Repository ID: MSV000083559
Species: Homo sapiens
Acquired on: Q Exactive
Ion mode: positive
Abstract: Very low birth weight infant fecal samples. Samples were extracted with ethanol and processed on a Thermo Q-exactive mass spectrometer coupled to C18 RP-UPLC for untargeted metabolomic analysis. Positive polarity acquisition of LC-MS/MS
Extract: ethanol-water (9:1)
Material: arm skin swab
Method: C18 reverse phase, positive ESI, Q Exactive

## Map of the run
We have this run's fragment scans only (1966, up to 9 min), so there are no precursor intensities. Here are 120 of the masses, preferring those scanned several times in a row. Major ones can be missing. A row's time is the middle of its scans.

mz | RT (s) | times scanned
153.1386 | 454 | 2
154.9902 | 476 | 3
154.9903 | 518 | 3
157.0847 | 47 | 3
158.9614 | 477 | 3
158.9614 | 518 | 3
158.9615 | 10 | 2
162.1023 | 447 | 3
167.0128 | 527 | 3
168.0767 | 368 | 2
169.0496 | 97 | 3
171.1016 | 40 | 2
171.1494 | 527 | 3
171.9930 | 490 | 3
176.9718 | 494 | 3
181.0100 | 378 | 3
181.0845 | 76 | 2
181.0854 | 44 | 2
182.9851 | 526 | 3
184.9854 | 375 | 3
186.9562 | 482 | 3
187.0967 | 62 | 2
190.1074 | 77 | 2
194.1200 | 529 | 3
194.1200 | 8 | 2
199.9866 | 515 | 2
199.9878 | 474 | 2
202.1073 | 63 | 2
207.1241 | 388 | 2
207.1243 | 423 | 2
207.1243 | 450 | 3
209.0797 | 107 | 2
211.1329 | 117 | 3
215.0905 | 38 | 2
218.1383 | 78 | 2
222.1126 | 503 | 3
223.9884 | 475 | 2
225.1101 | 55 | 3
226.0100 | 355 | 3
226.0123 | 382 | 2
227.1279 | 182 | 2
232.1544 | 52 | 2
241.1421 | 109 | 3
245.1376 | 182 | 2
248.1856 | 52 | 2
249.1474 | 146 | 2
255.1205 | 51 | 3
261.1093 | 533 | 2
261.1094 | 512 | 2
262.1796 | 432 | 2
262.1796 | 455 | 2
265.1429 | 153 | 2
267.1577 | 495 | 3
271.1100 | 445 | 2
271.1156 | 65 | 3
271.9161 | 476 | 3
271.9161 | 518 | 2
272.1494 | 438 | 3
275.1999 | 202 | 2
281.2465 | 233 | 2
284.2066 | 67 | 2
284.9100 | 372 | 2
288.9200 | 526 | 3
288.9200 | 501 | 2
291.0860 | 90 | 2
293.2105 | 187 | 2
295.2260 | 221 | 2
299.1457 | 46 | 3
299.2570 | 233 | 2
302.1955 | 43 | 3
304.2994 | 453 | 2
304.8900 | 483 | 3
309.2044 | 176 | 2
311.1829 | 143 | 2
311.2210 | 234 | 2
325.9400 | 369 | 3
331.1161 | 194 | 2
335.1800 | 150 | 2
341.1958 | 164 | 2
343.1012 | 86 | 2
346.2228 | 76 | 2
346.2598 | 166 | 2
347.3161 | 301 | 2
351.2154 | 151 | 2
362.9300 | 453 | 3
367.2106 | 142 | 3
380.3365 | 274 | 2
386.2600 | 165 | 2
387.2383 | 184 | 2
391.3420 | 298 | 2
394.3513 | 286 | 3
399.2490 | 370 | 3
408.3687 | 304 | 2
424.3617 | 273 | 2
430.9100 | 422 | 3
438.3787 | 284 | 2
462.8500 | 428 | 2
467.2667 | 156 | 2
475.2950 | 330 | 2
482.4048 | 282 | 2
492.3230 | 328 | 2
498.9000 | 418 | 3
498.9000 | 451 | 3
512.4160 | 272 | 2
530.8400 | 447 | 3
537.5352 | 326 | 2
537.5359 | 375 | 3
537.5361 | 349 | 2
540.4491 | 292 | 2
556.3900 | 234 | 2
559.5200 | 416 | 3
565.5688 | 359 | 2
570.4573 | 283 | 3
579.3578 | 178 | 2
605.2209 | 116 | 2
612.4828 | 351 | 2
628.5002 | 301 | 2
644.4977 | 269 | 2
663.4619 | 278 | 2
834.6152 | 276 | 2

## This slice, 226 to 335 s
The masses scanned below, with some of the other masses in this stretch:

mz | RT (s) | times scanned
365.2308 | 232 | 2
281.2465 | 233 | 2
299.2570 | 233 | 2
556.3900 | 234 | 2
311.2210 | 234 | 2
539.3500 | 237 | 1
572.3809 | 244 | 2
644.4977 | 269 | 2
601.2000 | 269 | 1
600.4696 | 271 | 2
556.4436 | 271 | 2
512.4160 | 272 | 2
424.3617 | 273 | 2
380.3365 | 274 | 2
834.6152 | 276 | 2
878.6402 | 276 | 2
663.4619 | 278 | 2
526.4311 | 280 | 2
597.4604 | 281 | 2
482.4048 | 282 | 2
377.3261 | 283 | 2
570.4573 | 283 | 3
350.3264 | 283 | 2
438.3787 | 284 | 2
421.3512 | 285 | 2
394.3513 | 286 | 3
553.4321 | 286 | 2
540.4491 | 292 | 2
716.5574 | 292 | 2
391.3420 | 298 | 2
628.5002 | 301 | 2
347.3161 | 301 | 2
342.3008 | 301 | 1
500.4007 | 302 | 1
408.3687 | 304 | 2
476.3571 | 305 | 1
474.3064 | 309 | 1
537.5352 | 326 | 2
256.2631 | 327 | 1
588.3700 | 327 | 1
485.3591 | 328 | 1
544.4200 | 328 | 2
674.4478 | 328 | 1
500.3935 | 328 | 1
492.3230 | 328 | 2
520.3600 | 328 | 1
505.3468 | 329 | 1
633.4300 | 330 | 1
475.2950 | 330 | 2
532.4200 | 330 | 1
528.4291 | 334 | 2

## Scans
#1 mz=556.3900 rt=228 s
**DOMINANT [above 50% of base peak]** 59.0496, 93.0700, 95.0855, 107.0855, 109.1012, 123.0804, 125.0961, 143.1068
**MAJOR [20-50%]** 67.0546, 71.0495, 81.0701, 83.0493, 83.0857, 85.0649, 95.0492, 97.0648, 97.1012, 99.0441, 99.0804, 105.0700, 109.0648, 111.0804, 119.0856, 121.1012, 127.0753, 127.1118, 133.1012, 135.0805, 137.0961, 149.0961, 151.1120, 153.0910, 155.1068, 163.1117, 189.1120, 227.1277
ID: Low-mass fragments fit 133.1012 C10H13+, 121.1012 C9H13+, 119.0856 C9H11+, 109.1012 C8H13+, 107.0855 C8H11+, 105.0700 C8H9+, 97.1012 C7H13+, 95.0855 C7H11+, 93.0700 C7H9+, 83.0857 C6H11+, 81.0701 C6H9+, 67.0546 C5H7+, 59.0496 C3H7O+. No confident formula. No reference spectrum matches.

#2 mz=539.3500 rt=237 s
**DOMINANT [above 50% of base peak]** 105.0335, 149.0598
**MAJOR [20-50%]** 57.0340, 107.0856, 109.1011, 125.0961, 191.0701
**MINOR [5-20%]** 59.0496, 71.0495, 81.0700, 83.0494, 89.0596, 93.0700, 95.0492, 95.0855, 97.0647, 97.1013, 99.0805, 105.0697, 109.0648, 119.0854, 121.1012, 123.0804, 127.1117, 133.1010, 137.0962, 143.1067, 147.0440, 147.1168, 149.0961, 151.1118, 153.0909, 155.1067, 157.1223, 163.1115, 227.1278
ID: Low-mass fragments fit 147.1168 C11H15+, 133.1010 C10H13+, 121.1012 C9H13+, 119.0854 C9H11+, 109.1011 C8H13+, 107.0856 C8H11+, 105.0697 C8H9+, 97.1013 C7H13+, 95.0855 C7H11+, 93.0700 C7H9+, 89.0596 C4H9O2+, 81.0700 C6H9+, 59.0496 C3H7O+, 57.0340 C3H5O+. Ranked ion formulas (unconfirmed): C30H52O6P+ 0.33. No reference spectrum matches.

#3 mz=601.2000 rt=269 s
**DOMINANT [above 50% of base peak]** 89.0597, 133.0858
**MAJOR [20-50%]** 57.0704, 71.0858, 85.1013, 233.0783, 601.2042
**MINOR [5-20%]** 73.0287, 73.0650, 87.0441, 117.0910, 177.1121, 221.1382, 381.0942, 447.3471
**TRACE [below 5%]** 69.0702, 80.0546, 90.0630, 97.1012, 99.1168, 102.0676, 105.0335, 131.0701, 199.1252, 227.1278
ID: Ion formula probably C32H34NaO10+. Another ion of the same compound would help confirm this.
Peak formulas, by exact mass:
- 601.2042: C32H34NaO10+ (precursor)
- 233.0783: C11H14NaO4+
- 227.1278: C12H19O4+
- 221.1382: C10H21O5+
- 177.1121: C8H17O4+
- 133.0858: C6H13O3+
- 117.0910: C6H13O2+
- 105.0335: C7H5O+
- 89.0597: C4H9O2+
- 87.0441: C4H7O2+
- 85.1013: C6H13+
- 73.0650: C4H9O+
- 73.0287: C3H5O2+
- 71.0858: C5H11+
- 57.0704: C4H9+

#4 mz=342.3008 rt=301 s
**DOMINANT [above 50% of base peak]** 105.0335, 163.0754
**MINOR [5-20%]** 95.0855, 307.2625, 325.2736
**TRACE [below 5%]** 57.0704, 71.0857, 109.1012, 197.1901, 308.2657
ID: Ion formula probably C20H40NO3+.

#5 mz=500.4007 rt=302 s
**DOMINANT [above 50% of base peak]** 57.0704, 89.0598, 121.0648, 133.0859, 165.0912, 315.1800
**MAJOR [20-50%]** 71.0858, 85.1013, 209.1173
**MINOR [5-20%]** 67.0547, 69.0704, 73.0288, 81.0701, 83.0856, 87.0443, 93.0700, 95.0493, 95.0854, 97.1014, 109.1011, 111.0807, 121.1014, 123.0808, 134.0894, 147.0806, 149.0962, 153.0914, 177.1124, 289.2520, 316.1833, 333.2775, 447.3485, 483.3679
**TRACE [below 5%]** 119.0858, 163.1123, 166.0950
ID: Low-mass fragments fit 121.1014 C9H13+, 109.1011 C8H13+, 97.1014 C7H13+, 95.0854 C7H11+, 93.0700 C7H9+, 89.0598 C4H9O2+, 87.0443 C4H7O2+, 85.1013 C6H13+, 83.0856 C6H11+, 81.0701 C6H9+, 73.0288 C3H5O2+, 71.0858 C5H11+, 69.0704 C5H9+, 67.0547 C5H7+, 57.0704 C4H9+. Commonly read as 89.0598 (polyethylene glycol unit), though other structures fit. No confident formula. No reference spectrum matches.

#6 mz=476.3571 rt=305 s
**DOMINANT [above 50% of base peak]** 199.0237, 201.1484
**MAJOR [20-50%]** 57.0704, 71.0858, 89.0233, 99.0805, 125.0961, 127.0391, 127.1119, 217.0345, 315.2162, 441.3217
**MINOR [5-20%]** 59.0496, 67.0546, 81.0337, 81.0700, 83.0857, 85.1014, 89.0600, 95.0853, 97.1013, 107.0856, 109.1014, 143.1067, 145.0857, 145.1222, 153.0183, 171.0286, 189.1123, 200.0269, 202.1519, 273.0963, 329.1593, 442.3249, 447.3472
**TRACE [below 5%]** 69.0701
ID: Ion formula probably C25H50NO7+. Another ion of the same compound would help confirm this.
Peak formulas, by exact mass:
- 441.3217: C25H45O6+
- 315.2162: C17H31O5+
- 201.1484: C11H21O3+
- 189.1123: C9H17O4+
- 171.0286: C7H7O5+
- 153.0183: C7H5O4+
- 145.1222: C8H17O2+
- 145.0857: C7H13O3+
- 143.1067: C8H15O2+
- 127.1119: C8H15O+
- 127.0391: C6H7O3+
- 125.0961: C8H13O+
- 109.1014: C8H13+
- 107.0856: C8H11+
- 99.0805: C6H11O+
- 97.1013: C7H13+
- 95.0853: C7H11+
- 89.0233: C3H5O3+
- 85.1014: C6H13+
- 83.0857: C6H11+
- 81.0700: C6H9+
- 81.0337: C5H5O+
- 71.0858: C5H11+
- 69.0701: C5H9+
- 67.0546: C5H7+
- 59.0496: C3H7O+
- 57.0704: C4H9+

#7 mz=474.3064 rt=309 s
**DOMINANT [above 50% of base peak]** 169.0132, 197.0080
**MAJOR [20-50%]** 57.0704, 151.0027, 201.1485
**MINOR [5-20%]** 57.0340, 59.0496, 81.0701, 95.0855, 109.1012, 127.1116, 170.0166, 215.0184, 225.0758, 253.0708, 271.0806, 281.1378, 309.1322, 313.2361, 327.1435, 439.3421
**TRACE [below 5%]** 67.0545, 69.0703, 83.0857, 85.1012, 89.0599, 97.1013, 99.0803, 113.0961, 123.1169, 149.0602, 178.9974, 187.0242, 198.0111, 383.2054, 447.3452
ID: Likely formula C24H40O8 ([M+NH4]+, ion C24H44NO8+).
Peak formulas, by exact mass:
- 313.2361: C18H33O4+
- 253.0708: C12H13O6+
- 225.0758: C11H13O5+
- 215.0184: C8H7O7+
- 201.1485: C11H21O3+
- 197.0080: C8H5O6+
- 169.0132: C7H5O5+
- 127.1116: C8H15O+
- 109.1012: C8H13+
- 99.0803: C6H11O+
- 97.1013: C7H13+
- 95.0855: C7H11+
- 81.0701: C6H9+
- 59.0496: C3H7O+
- 57.0704: C4H9+
- 57.0340: C3H5O+
Possible structures for C24H40O8 [M+NH4]+ (probability):
- CC(C)COC(=O)C1C(C(=O)OCC(C)C)C(C(=O)OCC(C)C)C1C(=O)OCC(C)C 14%
- CCCCOC(=O)C1C(C(=O)OCCCC)C(C(=O)OCCCC)C1C(=O)OCCCC (in silico) 5%
- none of these 81%

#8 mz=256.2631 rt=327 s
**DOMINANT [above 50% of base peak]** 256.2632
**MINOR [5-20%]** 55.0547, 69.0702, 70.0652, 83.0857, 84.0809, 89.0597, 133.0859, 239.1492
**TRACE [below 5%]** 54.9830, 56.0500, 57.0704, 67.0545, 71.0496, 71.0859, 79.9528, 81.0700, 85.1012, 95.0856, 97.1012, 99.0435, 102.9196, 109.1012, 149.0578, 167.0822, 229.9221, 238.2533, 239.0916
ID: Ion formula probably C16H34NO+.
Peak formulas, by exact mass:
- 256.2632: C16H34NO+ (precursor)
- 238.2533: C16H32N+
- 109.1012: C8H13+
- 97.1012: C7H13+
- 95.0856: C7H11+
- 85.1012: C6H13+
- 84.0809: C5H10N+
- 83.0857: C6H11+
- 81.0700: C6H9+
- 71.0859: C5H11+
- 71.0496: C4H7O+
- 70.0652: C4H8N+
- 69.0702: C5H9+
- 67.0545: C5H7+
- 57.0704: C4H9+
- 56.0500: C3H6N+
- 55.0547: C4H7+

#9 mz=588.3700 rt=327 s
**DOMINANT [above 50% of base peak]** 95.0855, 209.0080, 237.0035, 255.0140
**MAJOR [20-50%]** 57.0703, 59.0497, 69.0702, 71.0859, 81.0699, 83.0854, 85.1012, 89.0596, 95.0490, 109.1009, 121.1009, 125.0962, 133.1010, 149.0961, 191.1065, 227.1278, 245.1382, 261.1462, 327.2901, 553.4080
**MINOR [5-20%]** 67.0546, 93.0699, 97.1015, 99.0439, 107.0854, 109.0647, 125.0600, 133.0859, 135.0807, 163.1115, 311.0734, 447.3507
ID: Neutral losses: C2H8NO4P to 447.3507. Low-mass fragments fit 133.1010 C10H13+, 121.1009 C9H13+, 109.1009 C8H13+, 107.0854 C8H11+, 97.1015 C7H13+, 95.0855 C7H11+, 93.0699 C7H9+, 89.0596 C4H9O2+, 85.1012 C6H13+, 83.0854 C6H11+, 81.0699 C6H9+, 71.0859 C5H11+, 69.0702 C5H9+, 67.0546 C5H7+, 59.0497 C3H7O+, 57.0703 C4H9+. Commonly read as 89.0596 (polyethylene glycol unit), though other structures fit. No confident formula. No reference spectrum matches.

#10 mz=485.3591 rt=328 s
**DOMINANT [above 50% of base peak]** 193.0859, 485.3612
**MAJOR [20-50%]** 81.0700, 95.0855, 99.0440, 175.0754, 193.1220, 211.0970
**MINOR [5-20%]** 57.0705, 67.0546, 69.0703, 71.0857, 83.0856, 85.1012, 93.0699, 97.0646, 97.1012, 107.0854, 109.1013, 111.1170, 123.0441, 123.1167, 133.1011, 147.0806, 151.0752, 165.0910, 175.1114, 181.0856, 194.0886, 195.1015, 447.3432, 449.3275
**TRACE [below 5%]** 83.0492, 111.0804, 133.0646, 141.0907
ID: Ion formula probably C31H49O4+. A better scan would help confirm this.
Peak formulas, by exact mass:
- 485.3612: C31H49O4+ (precursor)
- 447.3432: C28H47O4+
- 211.0970: C11H15O4+
- 195.1015: C11H15O3+
- 193.1220: C12H17O2+
- 193.0859: C11H13O3+
- 181.0856: C10H13O3+
- 175.1114: C12H15O+
- 175.0754: C11H11O2+
- 165.0910: C10H13O2+
- 151.0752: C9H11O2+
- 147.0806: C10H11O+
- 141.0907: C8H13O2+
- 133.1011: C10H13+
- 133.0646: C9H9O+
- 123.1167: C9H15+
- 123.0441: C7H7O2+
- 111.1170: C8H15+
- 111.0804: C7H11O+
- 109.1013: C8H13+
- 107.0854: C8H11+
- 99.0440: C5H7O2+
- 97.1012: C7H13+
- 97.0646: C6H9O+
- 95.0855: C7H11+
- 93.0699: C7H9+
- 85.1012: C6H13+
- 83.0856: C6H11+
- 83.0492: C5H7O+
- 81.0700: C6H9+
- 71.0857: C5H11+
- 69.0703: C5H9+
- 67.0546: C5H7+
- 57.0705: C4H9+

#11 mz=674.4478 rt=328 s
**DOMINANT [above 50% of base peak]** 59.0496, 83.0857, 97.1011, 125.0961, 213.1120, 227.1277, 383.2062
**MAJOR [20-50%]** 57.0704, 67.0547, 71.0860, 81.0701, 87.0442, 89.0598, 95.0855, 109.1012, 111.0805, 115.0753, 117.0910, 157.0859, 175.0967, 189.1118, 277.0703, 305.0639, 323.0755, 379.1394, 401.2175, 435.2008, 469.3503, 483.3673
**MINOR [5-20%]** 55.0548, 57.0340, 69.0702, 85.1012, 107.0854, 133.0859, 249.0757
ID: Low-mass fragments fit 109.1012 C8H13+, 107.0854 C8H11+, 97.1011 C7H13+, 95.0855 C7H11+, 89.0598 C4H9O2+, 87.0442 C4H7O2+, 85.1012 C6H13+, 83.0857 C6H11+, 81.0701 C6H9+, 71.0860 C5H11+, 69.0702 C5H9+, 67.0547 C5H7+, 59.0496 C3H7O+, 57.0704 C4H9+, 57.0340 C3H5O+, 55.0548 C4H7+. Commonly read as 89.0598 (polyethylene glycol unit), though other structures fit. Ranked ion formulas (unconfirmed): C35H64NO11+ 0.15. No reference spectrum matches.

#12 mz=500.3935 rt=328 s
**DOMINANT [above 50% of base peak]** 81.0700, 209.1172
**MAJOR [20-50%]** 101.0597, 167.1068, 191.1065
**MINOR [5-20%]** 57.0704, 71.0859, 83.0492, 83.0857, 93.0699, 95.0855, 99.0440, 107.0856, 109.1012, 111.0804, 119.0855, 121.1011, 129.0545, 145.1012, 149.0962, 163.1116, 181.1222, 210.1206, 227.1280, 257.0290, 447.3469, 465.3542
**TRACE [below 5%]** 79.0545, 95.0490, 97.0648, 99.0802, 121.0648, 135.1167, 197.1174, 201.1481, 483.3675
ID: Likely formula C28H50O6 ([M+NH4]+, ion C28H54NO6+). A better scan would help confirm this.
Peak formulas, by exact mass:
- 483.3675: C28H51O6+
- 465.3542: C28H49O5+
- 447.3469: C28H47O4+
- 227.1280: C12H19O4+
- 209.1172: C12H17O3+
- 201.1481: C11H21O3+
- 197.1174: C11H17O3+
- 191.1065: C12H15O2+
- 181.1222: C11H17O2+
- 167.1068: C10H15O2+
- 163.1116: C11H15O+
- 149.0962: C10H13O+
- 145.1012: C11H13+
- 135.1167: C10H15+
- 129.0545: C6H9O3+
- 121.1011: C9H13+
- 121.0648: C8H9O+
- 119.0855: C9H11+
- 111.0804: C7H11O+
- 109.1012: C8H13+
- 107.0856: C8H11+
- 101.0597: C5H9O2+
- 99.0802: C6H11O+
- 99.0440: C5H7O2+
- 97.0648: C6H9O+
- 95.0855: C7H11+
- 93.0699: C7H9+
- 83.0857: C6H11+
- 83.0492: C5H7O+
- 81.0700: C6H9+
- 79.0545: C6H7+
- 71.0859: C5H11+
- 57.0704: C4H9+

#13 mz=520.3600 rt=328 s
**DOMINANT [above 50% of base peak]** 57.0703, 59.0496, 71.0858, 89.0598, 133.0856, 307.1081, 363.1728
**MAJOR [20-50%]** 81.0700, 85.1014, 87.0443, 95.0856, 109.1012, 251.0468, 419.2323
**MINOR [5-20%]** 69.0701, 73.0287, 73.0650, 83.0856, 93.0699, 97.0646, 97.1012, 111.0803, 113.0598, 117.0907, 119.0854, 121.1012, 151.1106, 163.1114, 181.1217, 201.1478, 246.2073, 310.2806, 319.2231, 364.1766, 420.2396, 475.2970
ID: Ion formula probably C25H55KNO7+. Another ion of the same compound would help confirm this.
Peak formulas, by exact mass:
- 246.2073: C13H28NO3+
- 201.1478: C11H21O3+
- 181.1217: C11H17O2+
- 163.1114: C11H15O+
- 151.1106: C10H15O+
- 121.1012: C9H13+
- 119.0854: C9H11+
- 117.0907: C6H13O2+
- 113.0598: C6H9O2+
- 111.0803: C7H11O+
- 109.1012: C8H13+
- 97.1012: C7H13+
- 97.0646: C6H9O+
- 95.0856: C7H11+
- 93.0699: C7H9+
- 87.0443: C4H7O2+
- 85.1014: C6H13+
- 83.0856: C6H11+
- 81.0700: C6H9+
- 73.0650: C4H9O+
- 73.0287: C3H5O2+
- 71.0858: C5H11+
- 69.0701: C5H9+
- 59.0496: C3H7O+
- 57.0703: C4H9+

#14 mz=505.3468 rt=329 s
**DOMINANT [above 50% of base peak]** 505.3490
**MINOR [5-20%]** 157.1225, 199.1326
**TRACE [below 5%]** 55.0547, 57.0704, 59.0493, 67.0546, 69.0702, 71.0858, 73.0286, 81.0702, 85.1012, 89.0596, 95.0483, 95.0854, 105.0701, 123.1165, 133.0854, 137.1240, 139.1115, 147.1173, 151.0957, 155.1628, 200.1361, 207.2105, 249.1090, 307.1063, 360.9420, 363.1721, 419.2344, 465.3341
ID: Appears at about the same time as scan 12, and together they fit one molecule, C28H50O6, as [M+NH4]+ there and [M+Na]+ here. So this ion is probably C28H50NaO6+.
Peak formulas, by exact mass:
- 505.3490: C28H50NaO6+ (precursor)
- 249.1090: C12H18NaO4+
- 207.2105: C15H27+
- 199.1326: C11H19O3+
- 157.1225: C9H17O2+
- 151.0957: C6H15O4+
- 147.1173: C11H15+
- 139.1115: C9H15O+
- 123.1165: C9H15+
- 105.0701: C8H9+
- 95.0854: C7H11+
- 95.0483: C6H7O+
- 85.1012: C6H13+
- 81.0702: C6H9+
- 73.0286: C3H5O2+
- 71.0858: C5H11+
- 69.0702: C5H9+
- 67.0546: C5H7+
- 59.0493: C3H7O+
- 57.0704: C4H9+
- 55.0547: C4H7+

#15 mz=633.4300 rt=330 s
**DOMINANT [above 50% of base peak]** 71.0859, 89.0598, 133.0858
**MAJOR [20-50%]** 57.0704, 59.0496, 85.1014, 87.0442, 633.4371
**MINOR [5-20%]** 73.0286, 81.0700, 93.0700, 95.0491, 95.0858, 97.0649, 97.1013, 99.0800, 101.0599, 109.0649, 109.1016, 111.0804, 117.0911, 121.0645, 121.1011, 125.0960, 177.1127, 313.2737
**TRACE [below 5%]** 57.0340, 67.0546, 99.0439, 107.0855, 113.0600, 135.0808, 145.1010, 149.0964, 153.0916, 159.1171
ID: Low-mass fragments fit 121.1011 C9H13+, 109.1016 C8H13+, 97.1013 C7H13+, 95.0858 C7H11+, 93.0700 C7H9+, 89.0598 C4H9O2+, 87.0442 C4H7O2+, 85.1014 C6H13+, 81.0700 C6H9+, 73.0286 C3H5O2+, 71.0859 C5H11+, 59.0496 C3H7O+, 57.0704 C4H9+. Commonly read as 89.0598 (polyethylene glycol unit), though other structures fit. No confident formula. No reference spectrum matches.

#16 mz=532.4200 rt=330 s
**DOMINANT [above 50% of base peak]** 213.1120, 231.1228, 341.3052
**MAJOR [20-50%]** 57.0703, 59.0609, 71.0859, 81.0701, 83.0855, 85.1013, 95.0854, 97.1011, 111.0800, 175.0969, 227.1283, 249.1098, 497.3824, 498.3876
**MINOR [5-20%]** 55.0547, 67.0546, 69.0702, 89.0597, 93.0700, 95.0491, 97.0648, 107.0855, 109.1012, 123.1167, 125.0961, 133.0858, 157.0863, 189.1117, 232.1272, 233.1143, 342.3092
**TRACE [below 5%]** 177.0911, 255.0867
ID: Ion formula probably C29H58NO7+. Another ion of the same compound would help confirm this.
Peak formulas, by exact mass:
- 497.3824: C29H53O6+
- 341.3052: C21H41O3+
- 231.1228: C11H19O5+
- 227.1283: C12H19O4+
- 213.1120: C11H17O4+
- 189.1117: C9H17O4+
- 177.0911: C11H13O2+
- 175.0969: C8H15O4+
- 157.0863: C8H13O3+
- 125.0961: C8H13O+
- 123.1167: C9H15+
- 111.0800: C7H11O+
- 109.1012: C8H13+
- 107.0855: C8H11+
- 97.1011: C7H13+
- 97.0648: C6H9O+
- 95.0854: C7H11+
- 95.0491: C6H7O+
- 93.0700: C7H9+
- 85.1013: C6H13+
- 83.0855: C6H11+
- 81.0701: C6H9+
- 71.0859: C5H11+
- 69.0702: C5H9+
- 67.0546: C5H7+
- 57.0703: C4H9+
- 55.0547: C4H7+

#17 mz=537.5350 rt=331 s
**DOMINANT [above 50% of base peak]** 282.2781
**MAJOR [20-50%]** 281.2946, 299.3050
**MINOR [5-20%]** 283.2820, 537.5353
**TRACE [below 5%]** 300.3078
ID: Tentatively N-[2-(hexadecanoylamino)ethyl]hexadecanamide, CCCCCCCCCCCCCCCC(=O)NCCNC(=O)CCCCCCCCCCCCCCC or a related isomer (C34H68N2O2, [M+H]+). Likely class: Fatty Acyls.
Peak formulas, by exact mass:
- 537.5353: C34H69N2O2+ (precursor)
- 299.3050: C18H39N2O+
- 282.2781: C18H36NO+
- 281.2946: C18H37N2+

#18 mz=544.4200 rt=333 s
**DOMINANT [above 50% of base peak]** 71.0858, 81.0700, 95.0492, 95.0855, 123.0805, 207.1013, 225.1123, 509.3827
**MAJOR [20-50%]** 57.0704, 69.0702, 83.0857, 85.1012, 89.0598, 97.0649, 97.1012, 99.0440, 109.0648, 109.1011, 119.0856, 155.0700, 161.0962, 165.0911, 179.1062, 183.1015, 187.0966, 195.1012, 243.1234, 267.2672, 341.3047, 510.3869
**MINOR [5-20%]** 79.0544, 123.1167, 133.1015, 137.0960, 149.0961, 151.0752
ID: Likely formula C30H54O7 ([M+NH4]+, ion C30H58NO7+).
Peak formulas, by exact mass:
- 509.3827: C30H53O6+
- 341.3047: C21H41O3+
- 267.2672: C18H35O+
- 243.1234: C12H19O5+
- 225.1123: C12H17O4+
- 207.1013: C12H15O3+
- 195.1012: C11H15O3+
- 187.0966: C9H15O4+
- 183.1015: C10H15O3+
- 179.1062: C11H15O2+
- 165.0911: C10H13O2+
- 161.0962: C11H13O+
- 155.0700: C8H11O3+
- 151.0752: C9H11O2+
- 149.0961: C10H13O+
- 137.0960: C9H13O+
- 133.1015: C10H13+
- 123.1167: C9H15+
- 119.0856: C9H11+
- 109.1011: C8H13+
- 109.0648: C7H9O+
- 99.0440: C5H7O2+
- 97.1012: C7H13+
- 97.0649: C6H9O+
- 95.0855: C7H11+
- 95.0492: C6H7O+
- 85.1012: C6H13+
- 83.0857: C6H11+
- 81.0700: C6H9+
- 79.0544: C6H7+
- 71.0858: C5H11+
- 69.0702: C5H9+
- 57.0704: C4H9+

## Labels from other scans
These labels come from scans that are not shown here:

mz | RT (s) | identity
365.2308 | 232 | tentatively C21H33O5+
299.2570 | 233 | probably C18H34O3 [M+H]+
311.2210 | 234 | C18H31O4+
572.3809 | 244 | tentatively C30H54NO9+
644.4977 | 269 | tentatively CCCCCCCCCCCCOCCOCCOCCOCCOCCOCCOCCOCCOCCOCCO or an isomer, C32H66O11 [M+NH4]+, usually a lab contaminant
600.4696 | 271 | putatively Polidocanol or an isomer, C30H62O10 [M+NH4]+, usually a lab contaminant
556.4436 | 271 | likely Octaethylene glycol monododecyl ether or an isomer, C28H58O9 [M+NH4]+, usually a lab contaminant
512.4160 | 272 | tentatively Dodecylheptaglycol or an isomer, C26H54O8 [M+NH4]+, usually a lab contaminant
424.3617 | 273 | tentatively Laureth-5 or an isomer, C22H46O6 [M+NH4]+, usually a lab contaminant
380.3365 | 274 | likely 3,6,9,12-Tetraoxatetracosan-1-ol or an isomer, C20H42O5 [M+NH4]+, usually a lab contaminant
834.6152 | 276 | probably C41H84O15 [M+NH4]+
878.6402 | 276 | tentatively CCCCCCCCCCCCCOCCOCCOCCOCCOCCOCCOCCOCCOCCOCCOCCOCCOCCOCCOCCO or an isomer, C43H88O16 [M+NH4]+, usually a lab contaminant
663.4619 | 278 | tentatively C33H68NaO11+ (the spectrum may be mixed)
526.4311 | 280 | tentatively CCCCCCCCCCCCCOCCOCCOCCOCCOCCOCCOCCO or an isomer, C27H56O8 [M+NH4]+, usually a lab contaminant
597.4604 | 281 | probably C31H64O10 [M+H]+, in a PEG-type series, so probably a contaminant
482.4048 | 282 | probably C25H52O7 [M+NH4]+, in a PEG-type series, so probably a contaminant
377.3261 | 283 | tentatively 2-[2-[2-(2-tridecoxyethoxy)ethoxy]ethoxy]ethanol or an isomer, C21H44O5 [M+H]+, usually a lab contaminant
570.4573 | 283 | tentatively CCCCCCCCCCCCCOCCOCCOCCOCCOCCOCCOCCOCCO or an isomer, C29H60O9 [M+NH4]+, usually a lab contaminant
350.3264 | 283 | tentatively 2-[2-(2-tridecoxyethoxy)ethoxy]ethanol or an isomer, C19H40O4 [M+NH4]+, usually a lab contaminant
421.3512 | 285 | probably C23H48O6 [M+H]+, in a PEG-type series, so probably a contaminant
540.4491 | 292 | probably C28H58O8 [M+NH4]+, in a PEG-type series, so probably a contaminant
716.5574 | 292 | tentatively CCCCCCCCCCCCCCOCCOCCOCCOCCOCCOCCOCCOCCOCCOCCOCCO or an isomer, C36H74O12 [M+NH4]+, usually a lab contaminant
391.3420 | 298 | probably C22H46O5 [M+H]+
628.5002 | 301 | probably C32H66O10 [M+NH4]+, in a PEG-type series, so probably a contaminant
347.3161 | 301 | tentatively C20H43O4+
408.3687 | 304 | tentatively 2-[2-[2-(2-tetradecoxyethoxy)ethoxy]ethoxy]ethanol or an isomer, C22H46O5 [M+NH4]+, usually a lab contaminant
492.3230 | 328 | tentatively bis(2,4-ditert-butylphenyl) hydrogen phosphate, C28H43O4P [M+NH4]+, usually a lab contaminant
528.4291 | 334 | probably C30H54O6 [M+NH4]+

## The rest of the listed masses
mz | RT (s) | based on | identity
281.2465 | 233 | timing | probably [M+H-H2O]+ of the molecule that gives 299.2570 (C18H34O3)
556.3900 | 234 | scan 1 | no label
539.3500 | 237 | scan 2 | no label
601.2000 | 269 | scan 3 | tentatively C32H34NaO10+
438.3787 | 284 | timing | probably [M+NH4]+ of the molecule that gives 421.3512 (C23H48O6), in a PEG-type series, so probably a contaminant
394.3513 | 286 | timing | probably [M+NH4]+ of the molecule that gives 377.3261 (C21H44O5), usually a lab contaminant
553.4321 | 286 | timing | probably [M+H]+ of the molecule that gives 570.4573 (tentatively CCCCCCCCCCCCCOCCOCCOCCOCCOCCOCCOCCOCCO or an isomer), usually a lab contaminant
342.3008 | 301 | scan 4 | tentatively C20H40NO3+
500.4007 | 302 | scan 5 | no label
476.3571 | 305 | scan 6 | tentatively C25H50NO7+
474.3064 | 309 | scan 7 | probably C24H40O8 [M+NH4]+
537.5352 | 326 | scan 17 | tentatively N-[2-(hexadecanoylamino)ethyl]hexadecanamide or an isomer, C34H68N2O2 [M+H]+, usually a lab contaminant
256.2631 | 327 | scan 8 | tentatively C16H34NO+
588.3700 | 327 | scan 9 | no label
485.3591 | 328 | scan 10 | tentatively C31H49O4+
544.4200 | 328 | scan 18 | probably C30H54O7 [M+NH4]+
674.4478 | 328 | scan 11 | no label
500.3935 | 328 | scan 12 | probably C28H50O6 [M+NH4]+
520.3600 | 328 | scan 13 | tentatively C25H55KNO7+
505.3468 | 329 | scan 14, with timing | probably [M+Na]+ of the molecule that gives 500.3935 (C28H50O6)
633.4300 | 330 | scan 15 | no label
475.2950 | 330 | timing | probably [M+H]+ of the molecule that gives 492.3230 (C28H43O4P), usually a lab contaminant
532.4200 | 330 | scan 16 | tentatively C29H58NO7+

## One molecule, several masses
- At 233 s, 2 masses probably come from one molecule, C18H34O3: 299.2570 [M+H]+ and 281.2465 [M+H-H2O]+.
- At 283 s, 2 masses probably come from one molecule, tentatively 2-[2-[2-(2-tridecoxyethoxy)ethoxy]ethoxy]ethanol or an isomer (C21H44O5), usually a lab contaminant: 377.3261 [M+H]+ and 394.3513 [M+NH4]+.
- At 283 s, 2 masses probably come from one molecule, tentatively CCCCCCCCCCCCCOCCOCCOCCOCCOCCOCCOCCOCCO or an isomer (C29H60O9), usually a lab contaminant: 570.4573 [M+NH4]+ and 553.4321 [M+H]+.
- At 285 s, 2 masses probably come from one molecule, C23H48O6, in a PEG-type series, so probably a contaminant: 421.3512 [M+H]+ and 438.3787 [M+NH4]+.
- At 328 s, 2 masses probably come from one molecule, C28H50O6: 500.3935 [M+NH4]+ and 505.3468 [M+Na]+.
- At 328 s, 2 masses probably come from one molecule, tentatively bis(2,4-ditert-butylphenyl) hydrogen phosphate (C28H43O4P), usually a lab contaminant: 492.3230 [M+NH4]+ and 475.2950 [M+H]+.